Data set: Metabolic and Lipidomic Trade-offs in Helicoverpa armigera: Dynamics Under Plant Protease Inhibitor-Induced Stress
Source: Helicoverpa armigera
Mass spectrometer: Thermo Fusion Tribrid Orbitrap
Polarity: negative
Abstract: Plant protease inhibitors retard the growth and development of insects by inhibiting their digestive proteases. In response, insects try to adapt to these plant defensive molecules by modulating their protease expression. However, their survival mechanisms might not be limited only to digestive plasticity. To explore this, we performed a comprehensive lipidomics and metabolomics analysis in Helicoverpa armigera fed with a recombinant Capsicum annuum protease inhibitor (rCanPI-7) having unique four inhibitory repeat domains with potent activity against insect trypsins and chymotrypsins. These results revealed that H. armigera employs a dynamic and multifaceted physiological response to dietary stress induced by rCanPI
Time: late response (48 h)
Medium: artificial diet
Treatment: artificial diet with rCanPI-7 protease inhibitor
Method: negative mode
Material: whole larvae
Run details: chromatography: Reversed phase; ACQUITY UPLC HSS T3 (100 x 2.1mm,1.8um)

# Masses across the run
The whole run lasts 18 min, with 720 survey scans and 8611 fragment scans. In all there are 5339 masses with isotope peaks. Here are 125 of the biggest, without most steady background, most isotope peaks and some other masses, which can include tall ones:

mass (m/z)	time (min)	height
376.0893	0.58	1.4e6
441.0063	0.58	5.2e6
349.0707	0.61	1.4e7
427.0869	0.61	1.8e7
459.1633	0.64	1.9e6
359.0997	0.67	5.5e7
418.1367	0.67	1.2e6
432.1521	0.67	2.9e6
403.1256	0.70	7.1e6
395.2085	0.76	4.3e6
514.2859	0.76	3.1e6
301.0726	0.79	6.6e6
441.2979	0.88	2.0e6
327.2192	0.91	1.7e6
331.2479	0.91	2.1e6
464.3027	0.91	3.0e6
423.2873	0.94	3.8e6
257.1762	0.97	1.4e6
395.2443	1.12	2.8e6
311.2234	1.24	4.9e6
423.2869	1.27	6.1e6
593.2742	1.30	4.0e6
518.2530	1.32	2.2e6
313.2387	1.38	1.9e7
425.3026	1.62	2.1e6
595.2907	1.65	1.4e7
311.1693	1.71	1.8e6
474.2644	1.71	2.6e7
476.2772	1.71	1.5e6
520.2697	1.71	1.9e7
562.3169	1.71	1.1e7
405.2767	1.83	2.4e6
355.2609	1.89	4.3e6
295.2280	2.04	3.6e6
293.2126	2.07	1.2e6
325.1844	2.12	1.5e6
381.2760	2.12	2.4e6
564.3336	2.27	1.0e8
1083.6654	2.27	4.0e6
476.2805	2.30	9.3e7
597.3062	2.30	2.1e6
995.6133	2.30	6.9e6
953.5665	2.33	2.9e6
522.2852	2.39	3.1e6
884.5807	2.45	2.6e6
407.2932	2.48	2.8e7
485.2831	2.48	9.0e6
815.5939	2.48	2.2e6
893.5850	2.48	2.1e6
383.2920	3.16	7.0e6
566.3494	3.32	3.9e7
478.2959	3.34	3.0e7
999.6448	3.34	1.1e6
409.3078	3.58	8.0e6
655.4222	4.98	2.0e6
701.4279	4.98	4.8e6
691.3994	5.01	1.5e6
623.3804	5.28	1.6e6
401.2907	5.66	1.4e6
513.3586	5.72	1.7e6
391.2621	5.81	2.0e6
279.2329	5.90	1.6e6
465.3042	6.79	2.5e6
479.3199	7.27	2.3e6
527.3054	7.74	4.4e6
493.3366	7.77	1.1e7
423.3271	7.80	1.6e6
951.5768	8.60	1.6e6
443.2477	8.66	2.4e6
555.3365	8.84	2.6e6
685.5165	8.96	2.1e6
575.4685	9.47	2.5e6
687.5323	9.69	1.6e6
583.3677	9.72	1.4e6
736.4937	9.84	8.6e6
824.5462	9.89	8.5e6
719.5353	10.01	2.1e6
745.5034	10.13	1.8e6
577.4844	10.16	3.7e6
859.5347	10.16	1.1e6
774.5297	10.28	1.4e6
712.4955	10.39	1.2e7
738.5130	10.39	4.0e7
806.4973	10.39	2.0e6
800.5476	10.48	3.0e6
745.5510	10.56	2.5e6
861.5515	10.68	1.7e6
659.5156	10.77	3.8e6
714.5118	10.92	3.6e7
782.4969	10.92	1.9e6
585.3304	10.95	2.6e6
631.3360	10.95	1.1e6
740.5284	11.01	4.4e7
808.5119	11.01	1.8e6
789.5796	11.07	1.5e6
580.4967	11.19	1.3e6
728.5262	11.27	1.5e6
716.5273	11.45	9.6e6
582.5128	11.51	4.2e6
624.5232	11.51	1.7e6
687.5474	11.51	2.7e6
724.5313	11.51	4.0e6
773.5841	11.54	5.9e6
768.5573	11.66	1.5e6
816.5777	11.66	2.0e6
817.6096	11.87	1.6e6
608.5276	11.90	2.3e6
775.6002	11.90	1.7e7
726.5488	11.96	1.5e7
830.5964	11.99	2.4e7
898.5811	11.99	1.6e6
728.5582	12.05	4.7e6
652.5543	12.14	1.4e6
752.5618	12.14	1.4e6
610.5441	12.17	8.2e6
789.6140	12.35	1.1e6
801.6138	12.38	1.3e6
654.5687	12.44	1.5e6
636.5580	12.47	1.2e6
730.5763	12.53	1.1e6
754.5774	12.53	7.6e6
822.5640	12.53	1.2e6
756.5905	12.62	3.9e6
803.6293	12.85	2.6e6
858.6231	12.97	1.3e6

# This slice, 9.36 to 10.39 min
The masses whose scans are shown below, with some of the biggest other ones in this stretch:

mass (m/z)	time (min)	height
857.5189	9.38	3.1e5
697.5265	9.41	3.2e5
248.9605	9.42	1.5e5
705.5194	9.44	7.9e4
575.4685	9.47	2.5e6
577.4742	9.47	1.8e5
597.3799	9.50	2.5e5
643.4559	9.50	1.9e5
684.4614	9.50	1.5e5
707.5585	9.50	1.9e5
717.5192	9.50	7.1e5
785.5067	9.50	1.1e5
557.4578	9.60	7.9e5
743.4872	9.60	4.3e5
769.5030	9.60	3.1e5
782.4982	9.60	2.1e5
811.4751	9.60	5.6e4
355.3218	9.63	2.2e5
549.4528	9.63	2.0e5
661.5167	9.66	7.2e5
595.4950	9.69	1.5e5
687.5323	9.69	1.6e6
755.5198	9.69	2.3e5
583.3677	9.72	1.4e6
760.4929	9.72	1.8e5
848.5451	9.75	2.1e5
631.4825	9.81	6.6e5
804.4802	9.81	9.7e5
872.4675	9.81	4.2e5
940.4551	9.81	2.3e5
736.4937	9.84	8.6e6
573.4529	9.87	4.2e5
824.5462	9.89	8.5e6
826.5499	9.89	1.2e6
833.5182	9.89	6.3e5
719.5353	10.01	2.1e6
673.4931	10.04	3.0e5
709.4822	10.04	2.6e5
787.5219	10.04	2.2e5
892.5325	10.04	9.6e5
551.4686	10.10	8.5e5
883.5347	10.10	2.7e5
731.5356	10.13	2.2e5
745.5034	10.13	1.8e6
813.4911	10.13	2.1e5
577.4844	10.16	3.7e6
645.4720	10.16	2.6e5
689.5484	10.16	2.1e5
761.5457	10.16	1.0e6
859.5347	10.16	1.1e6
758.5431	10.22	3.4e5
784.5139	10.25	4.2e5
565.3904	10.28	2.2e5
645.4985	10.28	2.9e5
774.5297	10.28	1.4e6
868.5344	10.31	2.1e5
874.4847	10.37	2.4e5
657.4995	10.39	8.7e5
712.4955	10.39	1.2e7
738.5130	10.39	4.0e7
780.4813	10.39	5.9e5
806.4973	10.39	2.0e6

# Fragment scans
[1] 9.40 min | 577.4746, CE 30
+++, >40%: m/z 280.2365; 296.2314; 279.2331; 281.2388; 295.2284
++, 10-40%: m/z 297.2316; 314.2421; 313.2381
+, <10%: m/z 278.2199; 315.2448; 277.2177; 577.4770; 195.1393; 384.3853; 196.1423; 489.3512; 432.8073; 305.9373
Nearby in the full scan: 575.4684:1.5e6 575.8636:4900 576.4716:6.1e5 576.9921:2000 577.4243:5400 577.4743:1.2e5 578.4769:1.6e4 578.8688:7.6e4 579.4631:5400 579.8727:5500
Tentative composition C36H63O5-. The selected precursor is its M+2 isotope peak.

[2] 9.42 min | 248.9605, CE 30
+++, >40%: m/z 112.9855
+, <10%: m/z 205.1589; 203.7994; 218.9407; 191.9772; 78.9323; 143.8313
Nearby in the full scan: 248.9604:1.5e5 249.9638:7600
Likely inorganic or metal-containing ion. Estimated probability 0.65.

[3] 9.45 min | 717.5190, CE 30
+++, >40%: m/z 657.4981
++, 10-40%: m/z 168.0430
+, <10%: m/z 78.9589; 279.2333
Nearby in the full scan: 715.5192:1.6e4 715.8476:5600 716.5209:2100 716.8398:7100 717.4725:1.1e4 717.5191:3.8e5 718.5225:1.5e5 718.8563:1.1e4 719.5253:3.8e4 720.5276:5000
Ion formula C38H74N2O8P-; adduct and structure open. Estimated probability 0.97.
Assigned peaks: m/z 657.4981 C36H70N2O6P- (loss of C2H4O2); m/z 168.0430 C4H11NO4P-; m/z 78.9589 O3P-

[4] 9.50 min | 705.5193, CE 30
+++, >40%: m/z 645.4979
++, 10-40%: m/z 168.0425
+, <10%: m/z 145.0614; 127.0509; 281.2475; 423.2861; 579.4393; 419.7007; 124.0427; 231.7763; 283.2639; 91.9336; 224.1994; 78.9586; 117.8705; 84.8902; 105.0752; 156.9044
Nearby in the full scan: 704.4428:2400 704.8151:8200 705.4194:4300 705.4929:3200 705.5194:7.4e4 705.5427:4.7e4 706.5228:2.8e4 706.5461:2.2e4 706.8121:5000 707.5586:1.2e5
Fragments are those of a sphingomyelin. Mass fits SM 31:1;O2, C36H73N2O6P, as [M+HCOO]-.
Assigned peaks: m/z 645.4979 C35H70N2O6P- (loss of C2H4O2); m/z 423.2861 C21H44O6P-; m/z 281.2475 C18H33O2-; m/z 168.0425 C4H11NO4P-; m/z 145.0614 C5H9N2O3-; m/z 127.0509 C5H7N2O2-

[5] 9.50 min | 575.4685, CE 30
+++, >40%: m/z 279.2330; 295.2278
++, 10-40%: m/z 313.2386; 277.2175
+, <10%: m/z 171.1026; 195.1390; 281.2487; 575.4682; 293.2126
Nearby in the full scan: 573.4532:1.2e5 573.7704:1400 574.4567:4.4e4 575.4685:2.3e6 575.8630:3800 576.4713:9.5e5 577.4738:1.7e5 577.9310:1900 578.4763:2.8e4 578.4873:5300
Ion formula C36H63O5-; adduct and structure open. Estimated probability 1.00. Class: Fatty Acyls.
Assigned peaks: m/z 575.4682 C36H63O5- (precursor); m/z 313.2386 C18H33O4-; m/z 295.2278 C18H31O3-; m/z 279.2330 C18H31O2-; m/z 277.2175 C18H29O2-; m/z 171.1026 C9H15O3-

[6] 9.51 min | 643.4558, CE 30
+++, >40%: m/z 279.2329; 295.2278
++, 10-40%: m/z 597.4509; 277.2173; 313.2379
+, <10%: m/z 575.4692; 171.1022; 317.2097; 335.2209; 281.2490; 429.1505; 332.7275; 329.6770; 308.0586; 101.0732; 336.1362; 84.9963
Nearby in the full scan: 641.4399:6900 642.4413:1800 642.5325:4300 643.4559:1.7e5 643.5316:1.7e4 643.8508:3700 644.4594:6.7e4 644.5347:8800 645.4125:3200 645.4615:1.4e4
Ion formula C37H64NaO7-; adduct and structure open. Estimated probability 0.98. Class: Fatty Acyls. This ion alone may not settle the call.
Assigned peaks: m/z 597.4509 C36H62NaO5- (loss of CH2O2); m/z 317.2097 C18H30NaO3-; m/z 295.2278 C18H31O3-; m/z 279.2329 C18H31O2-; m/z 277.2173 C18H29O2-; m/z 171.1022 C9H15O3-

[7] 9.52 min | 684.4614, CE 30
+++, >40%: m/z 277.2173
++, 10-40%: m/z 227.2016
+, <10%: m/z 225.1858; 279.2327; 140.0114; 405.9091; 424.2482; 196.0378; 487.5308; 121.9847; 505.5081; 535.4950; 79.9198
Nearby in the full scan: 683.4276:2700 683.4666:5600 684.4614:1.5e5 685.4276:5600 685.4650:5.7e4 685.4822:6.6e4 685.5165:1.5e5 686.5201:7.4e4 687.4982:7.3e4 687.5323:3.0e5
Lipid: PE 14:0_18:3 (C37H68NO8P, [M-H]-). Chain lengths come from the fragments; sn-positions and double-bond positions are open.
Assigned peaks: m/z 279.2327 C18H31O2-; m/z 277.2173 C18H29O2-; m/z 227.2016 C14H27O2-; m/z 225.1858 C14H25O2-

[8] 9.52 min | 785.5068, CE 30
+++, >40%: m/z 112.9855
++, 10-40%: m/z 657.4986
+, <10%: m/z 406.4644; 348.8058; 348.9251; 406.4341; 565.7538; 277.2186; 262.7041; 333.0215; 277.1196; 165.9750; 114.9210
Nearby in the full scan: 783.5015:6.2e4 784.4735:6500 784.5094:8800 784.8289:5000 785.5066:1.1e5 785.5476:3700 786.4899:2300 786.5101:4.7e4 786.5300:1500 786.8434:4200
Ion formula C39H75N2NaO10P-; adduct and structure open. This ion alone may not settle the call. Estimated probability 0.95.
Assigned peaks: m/z 277.2186 C18H29O2-; m/z 165.9750 C4HNNaO5-; m/z 112.9855 C2H2NaO4-

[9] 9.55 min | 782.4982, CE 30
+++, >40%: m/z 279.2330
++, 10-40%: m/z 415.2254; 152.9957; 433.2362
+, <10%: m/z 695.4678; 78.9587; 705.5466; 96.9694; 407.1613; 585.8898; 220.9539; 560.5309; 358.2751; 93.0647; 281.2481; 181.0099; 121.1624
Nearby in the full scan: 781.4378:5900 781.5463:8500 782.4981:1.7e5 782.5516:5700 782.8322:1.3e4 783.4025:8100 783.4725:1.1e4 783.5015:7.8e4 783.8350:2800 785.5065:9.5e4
PS 18:2_18:2, C42H74NO10P, [M-H]-; phosphatidylserine by its class-specific fragments.
Assigned peaks: m/z 695.4678 C39H68O8P- (loss of C3H5NO2); m/z 433.2362 C21H38O7P-; m/z 279.2330 C18H31O2-; m/z 152.9957 C3H6O5P-; m/z 78.9587 O3P-

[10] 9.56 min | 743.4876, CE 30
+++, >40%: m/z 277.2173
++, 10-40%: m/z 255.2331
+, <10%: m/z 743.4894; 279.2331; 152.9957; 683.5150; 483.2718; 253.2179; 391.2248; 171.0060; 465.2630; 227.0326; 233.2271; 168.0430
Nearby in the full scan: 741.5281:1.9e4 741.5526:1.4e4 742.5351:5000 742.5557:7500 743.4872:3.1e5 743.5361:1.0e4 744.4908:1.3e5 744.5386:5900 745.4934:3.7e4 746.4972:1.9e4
phosphatidylglycerol (or its isomer BMP); PG 16:0_18:3; C40H73O10P; [M-H]-.
Assigned peaks: m/z 743.4894 C40H72O10P- (precursor); m/z 279.2331 C18H31O2-; m/z 277.2173 C18H29O2-; m/z 255.2331 C16H31O2-; m/z 152.9957 C3H6O5P-

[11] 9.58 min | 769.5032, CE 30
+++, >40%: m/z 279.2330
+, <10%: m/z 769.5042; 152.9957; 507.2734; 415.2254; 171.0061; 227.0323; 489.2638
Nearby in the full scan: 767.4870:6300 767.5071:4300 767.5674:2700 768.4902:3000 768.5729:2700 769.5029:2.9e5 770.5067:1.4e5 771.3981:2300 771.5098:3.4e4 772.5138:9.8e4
Lipid: PG 18:2_18:2 (C42H75O10P, [M-H]-).
Assigned peaks: m/z 769.5042 C42H74O10P- (precursor); m/z 279.2330 C18H31O2-

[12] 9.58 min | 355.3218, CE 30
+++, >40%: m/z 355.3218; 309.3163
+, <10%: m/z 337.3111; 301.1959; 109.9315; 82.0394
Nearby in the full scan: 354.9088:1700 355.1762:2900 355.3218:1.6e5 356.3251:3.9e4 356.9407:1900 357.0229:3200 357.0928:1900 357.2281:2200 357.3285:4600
Ion formula C22H43O3-; adduct and structure open. Estimated probability 0.99. Class: Fatty Acyls.
Assigned peaks: m/z 355.3218 C22H43O3- (precursor); m/z 309.3163 C21H41O- (loss of CH2O2)

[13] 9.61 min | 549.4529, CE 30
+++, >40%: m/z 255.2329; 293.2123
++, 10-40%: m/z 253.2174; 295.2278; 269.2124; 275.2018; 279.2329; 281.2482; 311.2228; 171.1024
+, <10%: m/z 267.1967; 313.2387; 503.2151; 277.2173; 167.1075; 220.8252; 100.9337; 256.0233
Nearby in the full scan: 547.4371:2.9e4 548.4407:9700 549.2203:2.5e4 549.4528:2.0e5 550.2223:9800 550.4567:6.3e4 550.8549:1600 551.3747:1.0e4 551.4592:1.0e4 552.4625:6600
C34H61O5-; most likely C34H62O5 as [M-H]-. No structure assigned. Estimated probability 0.92. Class: Fatty Acyls.
Assigned peaks: m/z 313.2387 C18H33O4-; m/z 311.2228 C18H31O4-; m/z 295.2278 C18H31O3-; m/z 293.2123 C18H29O3-; m/z 281.2482 C18H33O2-; m/z 279.2329 C18H31O2-; m/z 277.2173 C18H29O2-; m/z 275.2018 C18H27O2-; m/z 269.2124 C16H29O3-; m/z 267.1967 C16H27O3-; m/z 255.2329 C16H31O2-; m/z 253.2174 C16H29O2-; m/z 171.1024 C9H15O3-

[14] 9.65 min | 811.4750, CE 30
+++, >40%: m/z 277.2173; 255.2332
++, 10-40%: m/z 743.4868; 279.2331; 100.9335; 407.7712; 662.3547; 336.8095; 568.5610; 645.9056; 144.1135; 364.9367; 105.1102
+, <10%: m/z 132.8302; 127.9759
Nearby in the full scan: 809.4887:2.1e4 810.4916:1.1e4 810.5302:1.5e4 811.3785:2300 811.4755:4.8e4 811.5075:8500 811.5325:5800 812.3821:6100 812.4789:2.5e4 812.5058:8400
Comes out with scan 10, and the two masses fit one molecule, C40H73O10P, as [M-H]- there and [M-H+HCOONa]- here. So this ion is probably C41H73NaO12P-.
Assigned peaks: m/z 279.2331 C18H31O2-; m/z 277.2173 C18H29O2-; m/z 255.2332 C16H31O2-

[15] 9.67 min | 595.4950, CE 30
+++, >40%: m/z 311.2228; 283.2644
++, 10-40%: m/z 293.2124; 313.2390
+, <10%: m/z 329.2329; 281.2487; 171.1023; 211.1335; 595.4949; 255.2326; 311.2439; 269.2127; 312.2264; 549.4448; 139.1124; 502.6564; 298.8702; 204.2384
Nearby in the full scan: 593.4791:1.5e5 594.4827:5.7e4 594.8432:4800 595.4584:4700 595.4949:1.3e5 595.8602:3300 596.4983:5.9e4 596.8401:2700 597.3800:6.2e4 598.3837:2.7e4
Ion formula C36H67O6-; adduct and structure open. Estimated probability 0.99. Class: Fatty Acyls.
Assigned peaks: m/z 595.4949 C36H67O6- (precursor); m/z 329.2329 C18H33O5-; m/z 313.2390 C18H33O4-; m/z 311.2228 C18H31O4-; m/z 293.2124 C18H29O3-; m/z 283.2644 C18H35O2-; m/z 281.2487 C18H33O2-; m/z 211.1335 C12H19O3-; m/z 171.1023 C9H15O3-

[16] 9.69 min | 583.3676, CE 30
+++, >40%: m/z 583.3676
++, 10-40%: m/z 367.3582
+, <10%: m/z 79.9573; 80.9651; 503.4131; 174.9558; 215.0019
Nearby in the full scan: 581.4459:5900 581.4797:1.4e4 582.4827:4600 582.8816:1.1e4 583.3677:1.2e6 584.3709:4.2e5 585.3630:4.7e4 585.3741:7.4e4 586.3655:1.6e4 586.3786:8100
C32H55O7S-; most likely C32H56O7S as [M-H]-. No structure assigned. Estimated probability 0.92.
Assigned peaks: m/z 583.3676 C32H55O7S- (precursor); m/z 367.3582 C24H47O2-
Ranked candidates for C32H56O7S [M-H]-: CCCCCCCCCCCCCCCCCCCCCCCC(=O)OCCc1ccc(O)c(OS(=O)(=O)O)c1 (in silico), p=0.11; CCCCCCCCCCCCCCCCCCCCCCCC(=O)OCCc1ccc(OS(=O)(=O)O)c(O)c1 (in silico), p=0.03; other, p=0.86

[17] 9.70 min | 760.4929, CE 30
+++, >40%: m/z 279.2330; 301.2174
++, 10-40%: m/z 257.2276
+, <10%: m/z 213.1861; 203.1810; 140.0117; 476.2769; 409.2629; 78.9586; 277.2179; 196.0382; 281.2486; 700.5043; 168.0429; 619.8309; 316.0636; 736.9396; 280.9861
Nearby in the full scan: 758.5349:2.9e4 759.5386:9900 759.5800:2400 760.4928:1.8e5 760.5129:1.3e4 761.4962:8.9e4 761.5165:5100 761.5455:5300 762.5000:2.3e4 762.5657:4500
[M-H]- of PE 18:2_20:5, C43H72NO8P (rule-based lipid annotation). Chain lengths come from the fragments; sn-positions and double-bond positions are open.
Assigned peaks: m/z 476.2769 C23H43NO7P-; m/z 301.2174 C20H29O2-; m/z 279.2330 C18H31O2-; m/z 257.2276 C19H29-; m/z 213.1861 C13H25O2-; m/z 203.1810 C15H23-; m/z 140.0117 C2H7NO4P-

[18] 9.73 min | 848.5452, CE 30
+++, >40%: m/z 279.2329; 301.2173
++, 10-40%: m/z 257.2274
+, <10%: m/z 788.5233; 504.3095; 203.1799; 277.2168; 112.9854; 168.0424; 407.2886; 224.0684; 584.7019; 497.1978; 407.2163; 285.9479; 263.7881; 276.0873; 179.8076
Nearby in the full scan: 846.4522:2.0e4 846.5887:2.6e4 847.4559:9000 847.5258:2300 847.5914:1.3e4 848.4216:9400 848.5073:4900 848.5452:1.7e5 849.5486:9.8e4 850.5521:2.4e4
PC 18:2_20:5, C46H78NO8P, [M+HCOO]-; phosphatidylcholine by its class-specific fragments.
Assigned peaks: m/z 788.5233 C45H75NO8P- (loss of C2H4O2); m/z 504.3095 C25H47NO7P-; m/z 301.2173 C20H29O2-; m/z 279.2329 C18H31O2-; m/z 257.2274 C19H29-

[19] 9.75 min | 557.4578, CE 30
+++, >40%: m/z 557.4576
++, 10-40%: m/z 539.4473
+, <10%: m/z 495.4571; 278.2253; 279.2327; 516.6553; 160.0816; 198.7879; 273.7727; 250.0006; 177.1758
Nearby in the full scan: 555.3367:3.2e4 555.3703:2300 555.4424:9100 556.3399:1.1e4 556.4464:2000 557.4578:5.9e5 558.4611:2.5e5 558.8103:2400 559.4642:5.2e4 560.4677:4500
Ion formula C36H61O4-; adduct and structure open. Estimated probability 1.00. Class: Fatty Acyls.
Assigned peaks: m/z 557.4576 C36H61O4- (precursor); m/z 539.4473 C36H59O3- (loss of H2O); m/z 495.4571 C35H59O- (loss of CH2O3); m/z 279.2327 C18H31O2-; m/z 278.2253 C18H30O2-•

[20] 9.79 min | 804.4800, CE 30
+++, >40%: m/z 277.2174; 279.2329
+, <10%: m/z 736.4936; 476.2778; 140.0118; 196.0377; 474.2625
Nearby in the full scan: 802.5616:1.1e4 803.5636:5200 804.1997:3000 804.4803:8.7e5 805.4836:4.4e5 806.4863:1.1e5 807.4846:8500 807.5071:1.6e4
Lipid PE 36:5 (C41H72NO8P, [M-H+HCOONa]-); chains and positions are not fixed. This ion alone may not settle the call. Estimated probability 0.93.
Assigned peaks: m/z 279.2329 C18H31O2-; m/z 277.2174 C18H29O2-

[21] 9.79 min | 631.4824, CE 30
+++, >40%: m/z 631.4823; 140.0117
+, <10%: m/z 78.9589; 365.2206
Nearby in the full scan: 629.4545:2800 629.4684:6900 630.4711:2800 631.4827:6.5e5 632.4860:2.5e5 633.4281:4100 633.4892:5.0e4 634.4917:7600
Lipid PE-Cer 32:1;O2 (C34H69N2O6P, [M-H]-); chains and positions are not fixed. Estimated probability 0.93.
Assigned peaks: m/z 631.4823 C34H68N2O6P- (precursor); m/z 140.0117 C2H7NO4P-; m/z 78.9589 O3P-

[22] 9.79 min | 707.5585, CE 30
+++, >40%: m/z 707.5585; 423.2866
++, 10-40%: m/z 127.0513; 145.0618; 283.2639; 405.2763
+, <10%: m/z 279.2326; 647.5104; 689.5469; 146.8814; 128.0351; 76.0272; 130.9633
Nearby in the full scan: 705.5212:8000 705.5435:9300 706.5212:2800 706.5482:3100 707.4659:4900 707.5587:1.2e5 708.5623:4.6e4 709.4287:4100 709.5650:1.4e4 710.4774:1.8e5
Tentative composition C41H75N2O7-. Estimated probability 0.73.
Assigned peaks: m/z 707.5585 C41H75N2O7- (precursor); m/z 689.5469 C41H73N2O6- (loss of H2O); m/z 647.5104 C39H69NO6-•; m/z 423.2866 C23H39N2O5-; m/z 405.2763 C23H37N2O4-; m/z 283.2639 C18H35O2-; m/z 279.2326 C18H31O2-; m/z 145.0618 C5H9N2O3-; m/z 128.0351 C5H6NO3-; m/z 127.0513 C5H7N2O2-

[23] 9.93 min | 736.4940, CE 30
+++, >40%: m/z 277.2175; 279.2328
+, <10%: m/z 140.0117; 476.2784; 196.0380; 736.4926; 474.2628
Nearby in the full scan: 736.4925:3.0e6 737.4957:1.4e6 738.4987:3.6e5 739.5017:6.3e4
Appears at about the same time as scan 20, and together they fit one molecule, C41H72NO8P, as [M-H+HCOONa]- there and [M-H]- here. [M-H]- of PE 18:2_18:3, C41H72NO8P (rule-based lipid annotation).
Assigned peaks: m/z 736.4926 C41H71NO8P- (precursor); m/z 279.2328 C18H31O2-; m/z 277.2175 C18H29O2-

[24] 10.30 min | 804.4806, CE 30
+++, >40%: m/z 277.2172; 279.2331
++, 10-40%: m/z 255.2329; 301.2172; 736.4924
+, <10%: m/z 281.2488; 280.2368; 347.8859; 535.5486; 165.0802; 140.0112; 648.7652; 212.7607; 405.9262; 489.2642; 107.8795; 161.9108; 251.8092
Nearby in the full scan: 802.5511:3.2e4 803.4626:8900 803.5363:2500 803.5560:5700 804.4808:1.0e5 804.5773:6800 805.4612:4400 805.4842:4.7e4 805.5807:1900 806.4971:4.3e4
Probably PE 36:5, C41H72NO8P, as [M-H+HCOONa]-. This ion alone may not settle the call. Estimated probability 0.84.
Assigned peaks: m/z 489.2642 C24H42O8P-; m/z 301.2172 C20H29O2-; m/z 281.2488 C18H33O2-; m/z 279.2331 C18H31O2-; m/z 277.2172 C18H29O2-; m/z 255.2329 C16H31O2-

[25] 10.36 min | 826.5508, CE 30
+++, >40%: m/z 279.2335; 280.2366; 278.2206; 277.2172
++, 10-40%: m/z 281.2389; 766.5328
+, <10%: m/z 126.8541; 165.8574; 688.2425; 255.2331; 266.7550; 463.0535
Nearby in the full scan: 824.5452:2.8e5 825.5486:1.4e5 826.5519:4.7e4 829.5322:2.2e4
Probably PC 36:5, C44H78NO8P, as [M+HCOO]-. The selected precursor is its M+2 isotope peak. Estimated probability 0.89.

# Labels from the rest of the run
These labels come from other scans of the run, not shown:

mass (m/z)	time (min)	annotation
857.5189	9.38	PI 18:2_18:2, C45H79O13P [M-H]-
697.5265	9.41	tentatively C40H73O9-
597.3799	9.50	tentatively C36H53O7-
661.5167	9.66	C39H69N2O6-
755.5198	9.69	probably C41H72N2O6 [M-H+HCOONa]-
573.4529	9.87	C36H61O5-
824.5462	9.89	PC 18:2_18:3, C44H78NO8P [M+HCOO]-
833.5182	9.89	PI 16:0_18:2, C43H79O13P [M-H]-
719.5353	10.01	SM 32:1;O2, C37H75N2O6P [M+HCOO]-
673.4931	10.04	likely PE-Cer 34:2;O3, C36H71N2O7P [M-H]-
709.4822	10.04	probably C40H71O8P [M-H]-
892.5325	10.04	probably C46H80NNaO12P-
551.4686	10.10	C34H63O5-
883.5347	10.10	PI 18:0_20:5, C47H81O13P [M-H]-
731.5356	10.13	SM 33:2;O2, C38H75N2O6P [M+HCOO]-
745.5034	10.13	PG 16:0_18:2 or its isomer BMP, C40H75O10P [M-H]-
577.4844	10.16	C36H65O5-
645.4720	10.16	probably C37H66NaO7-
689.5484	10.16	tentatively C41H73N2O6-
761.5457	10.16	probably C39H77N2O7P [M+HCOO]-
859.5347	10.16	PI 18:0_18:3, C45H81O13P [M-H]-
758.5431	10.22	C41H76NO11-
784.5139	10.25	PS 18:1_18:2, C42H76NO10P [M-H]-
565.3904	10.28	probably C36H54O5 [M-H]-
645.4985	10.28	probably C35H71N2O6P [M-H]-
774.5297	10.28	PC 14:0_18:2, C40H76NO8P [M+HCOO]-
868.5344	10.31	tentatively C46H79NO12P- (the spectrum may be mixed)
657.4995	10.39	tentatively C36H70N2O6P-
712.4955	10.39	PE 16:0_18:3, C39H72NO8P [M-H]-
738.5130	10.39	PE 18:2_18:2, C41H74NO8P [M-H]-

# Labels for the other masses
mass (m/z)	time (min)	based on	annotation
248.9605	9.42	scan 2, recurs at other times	probably an inorganic or metal-containing ion (perhaps background, or a peak's tail)
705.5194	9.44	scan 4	SM 31:1;O2, C36H73N2O6P [M+HCOO]-
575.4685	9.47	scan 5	C36H63O5-
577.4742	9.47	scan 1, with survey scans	probably an isotope peak of 575.4685
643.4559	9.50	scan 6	probably C37H64NaO7-
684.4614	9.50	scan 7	PE 14:0_18:3, C37H68NO8P [M-H]-
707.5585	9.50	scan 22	tentatively C41H75N2O7-
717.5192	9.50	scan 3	C38H74N2O8P-
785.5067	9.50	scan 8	probably C39H75N2NaO10P-
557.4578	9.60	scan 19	C36H61O4-
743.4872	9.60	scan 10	PG 16:0_18:3 or its isomer BMP, C40H73O10P [M-H]-
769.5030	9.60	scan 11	PG 18:2_18:2 or its isomer BMP, C42H75O10P [M-H]-
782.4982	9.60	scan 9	PS 18:2_18:2, C42H74NO10P [M-H]-
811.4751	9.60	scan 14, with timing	probably [M-H+HCOONa]- of the molecule that gives 743.4872 (PG 16:0_18:3 or its isomer BMP)
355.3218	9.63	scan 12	C22H43O3-
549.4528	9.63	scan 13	probably C34H62O5 [M-H]-
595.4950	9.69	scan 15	C36H67O6-
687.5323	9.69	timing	probably [M-H]- of the molecule that gives 755.5198 (C41H72N2O6)
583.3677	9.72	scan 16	probably C32H56O7S [M-H]-
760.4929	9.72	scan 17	PE 18:2_20:5, C43H72NO8P [M-H]-
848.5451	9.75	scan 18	PC 18:2_20:5, C46H78NO8P [M+HCOO]-
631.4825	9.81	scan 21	PE-Cer 32:1;O2, C34H69N2O6P [M-H]-
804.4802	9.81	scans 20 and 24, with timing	probably [M-H+HCOONa]- of the molecule that gives 736.4937 (PE 18:2_18:3)
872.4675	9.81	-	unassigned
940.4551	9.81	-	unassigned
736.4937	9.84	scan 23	PE 18:2_18:3, C41H72NO8P [M-H]-
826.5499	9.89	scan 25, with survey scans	probably an isotope peak of 824.5462
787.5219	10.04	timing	probably [M+HCOO+HCOONa]- of the molecule that gives 719.5353 (SM 32:1;O2)
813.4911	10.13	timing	probably [M-H+HCOONa]- of the molecule that gives 745.5034 (PG 16:0_18:2 or its isomer BMP)
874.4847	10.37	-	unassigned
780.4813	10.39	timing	probably [M-H+HCOONa]- of the molecule that gives 712.4955 (PE 16:0_18:3)
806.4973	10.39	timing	probably [M-H+HCOONa]- of the molecule that gives 738.5130 (PE 18:2_18:2)

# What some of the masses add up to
- At 9.60 min, 2 masses probably come from one molecule, PG 16:0_18:3 or its isomer BMP (C40H73O10P): 743.4872 [M-H]- and 811.4751 [M-H+HCOONa]-.
- At 9.69 min, 2 masses probably come from one molecule, C41H72N2O6: 755.5198 [M-H+HCOONa]- and 687.5323 [M-H]-.
- At 9.84 min, 2 masses probably come from one molecule, PE 18:2_18:3 (C41H72NO8P): 736.4937 [M-H]- and 804.4802 [M-H+HCOONa]-.
- At 10.01 min, 2 masses probably come from one molecule, SM 32:1;O2 (C37H75N2O6P): 719.5353 [M+HCOO]- and 787.5219 [M+HCOO+HCOONa]-.
- At 10.13 min, 2 masses probably come from one molecule, PG 16:0_18:2 or its isomer BMP (C40H75O10P): 745.5034 [M-H]- and 813.4911 [M-H+HCOONa]-.
- At 10.39 min, 2 masses probably come from one molecule, PE 18:2_18:2 (C41H74NO8P): 738.5130 [M-H]- and 806.4973 [M-H+HCOONa]-.
- At 10.39 min, 2 masses probably come from one molecule, PE 16:0_18:3 (C39H72NO8P): 712.4955 [M-H]- and 780.4813 [M-H+HCOONa]-.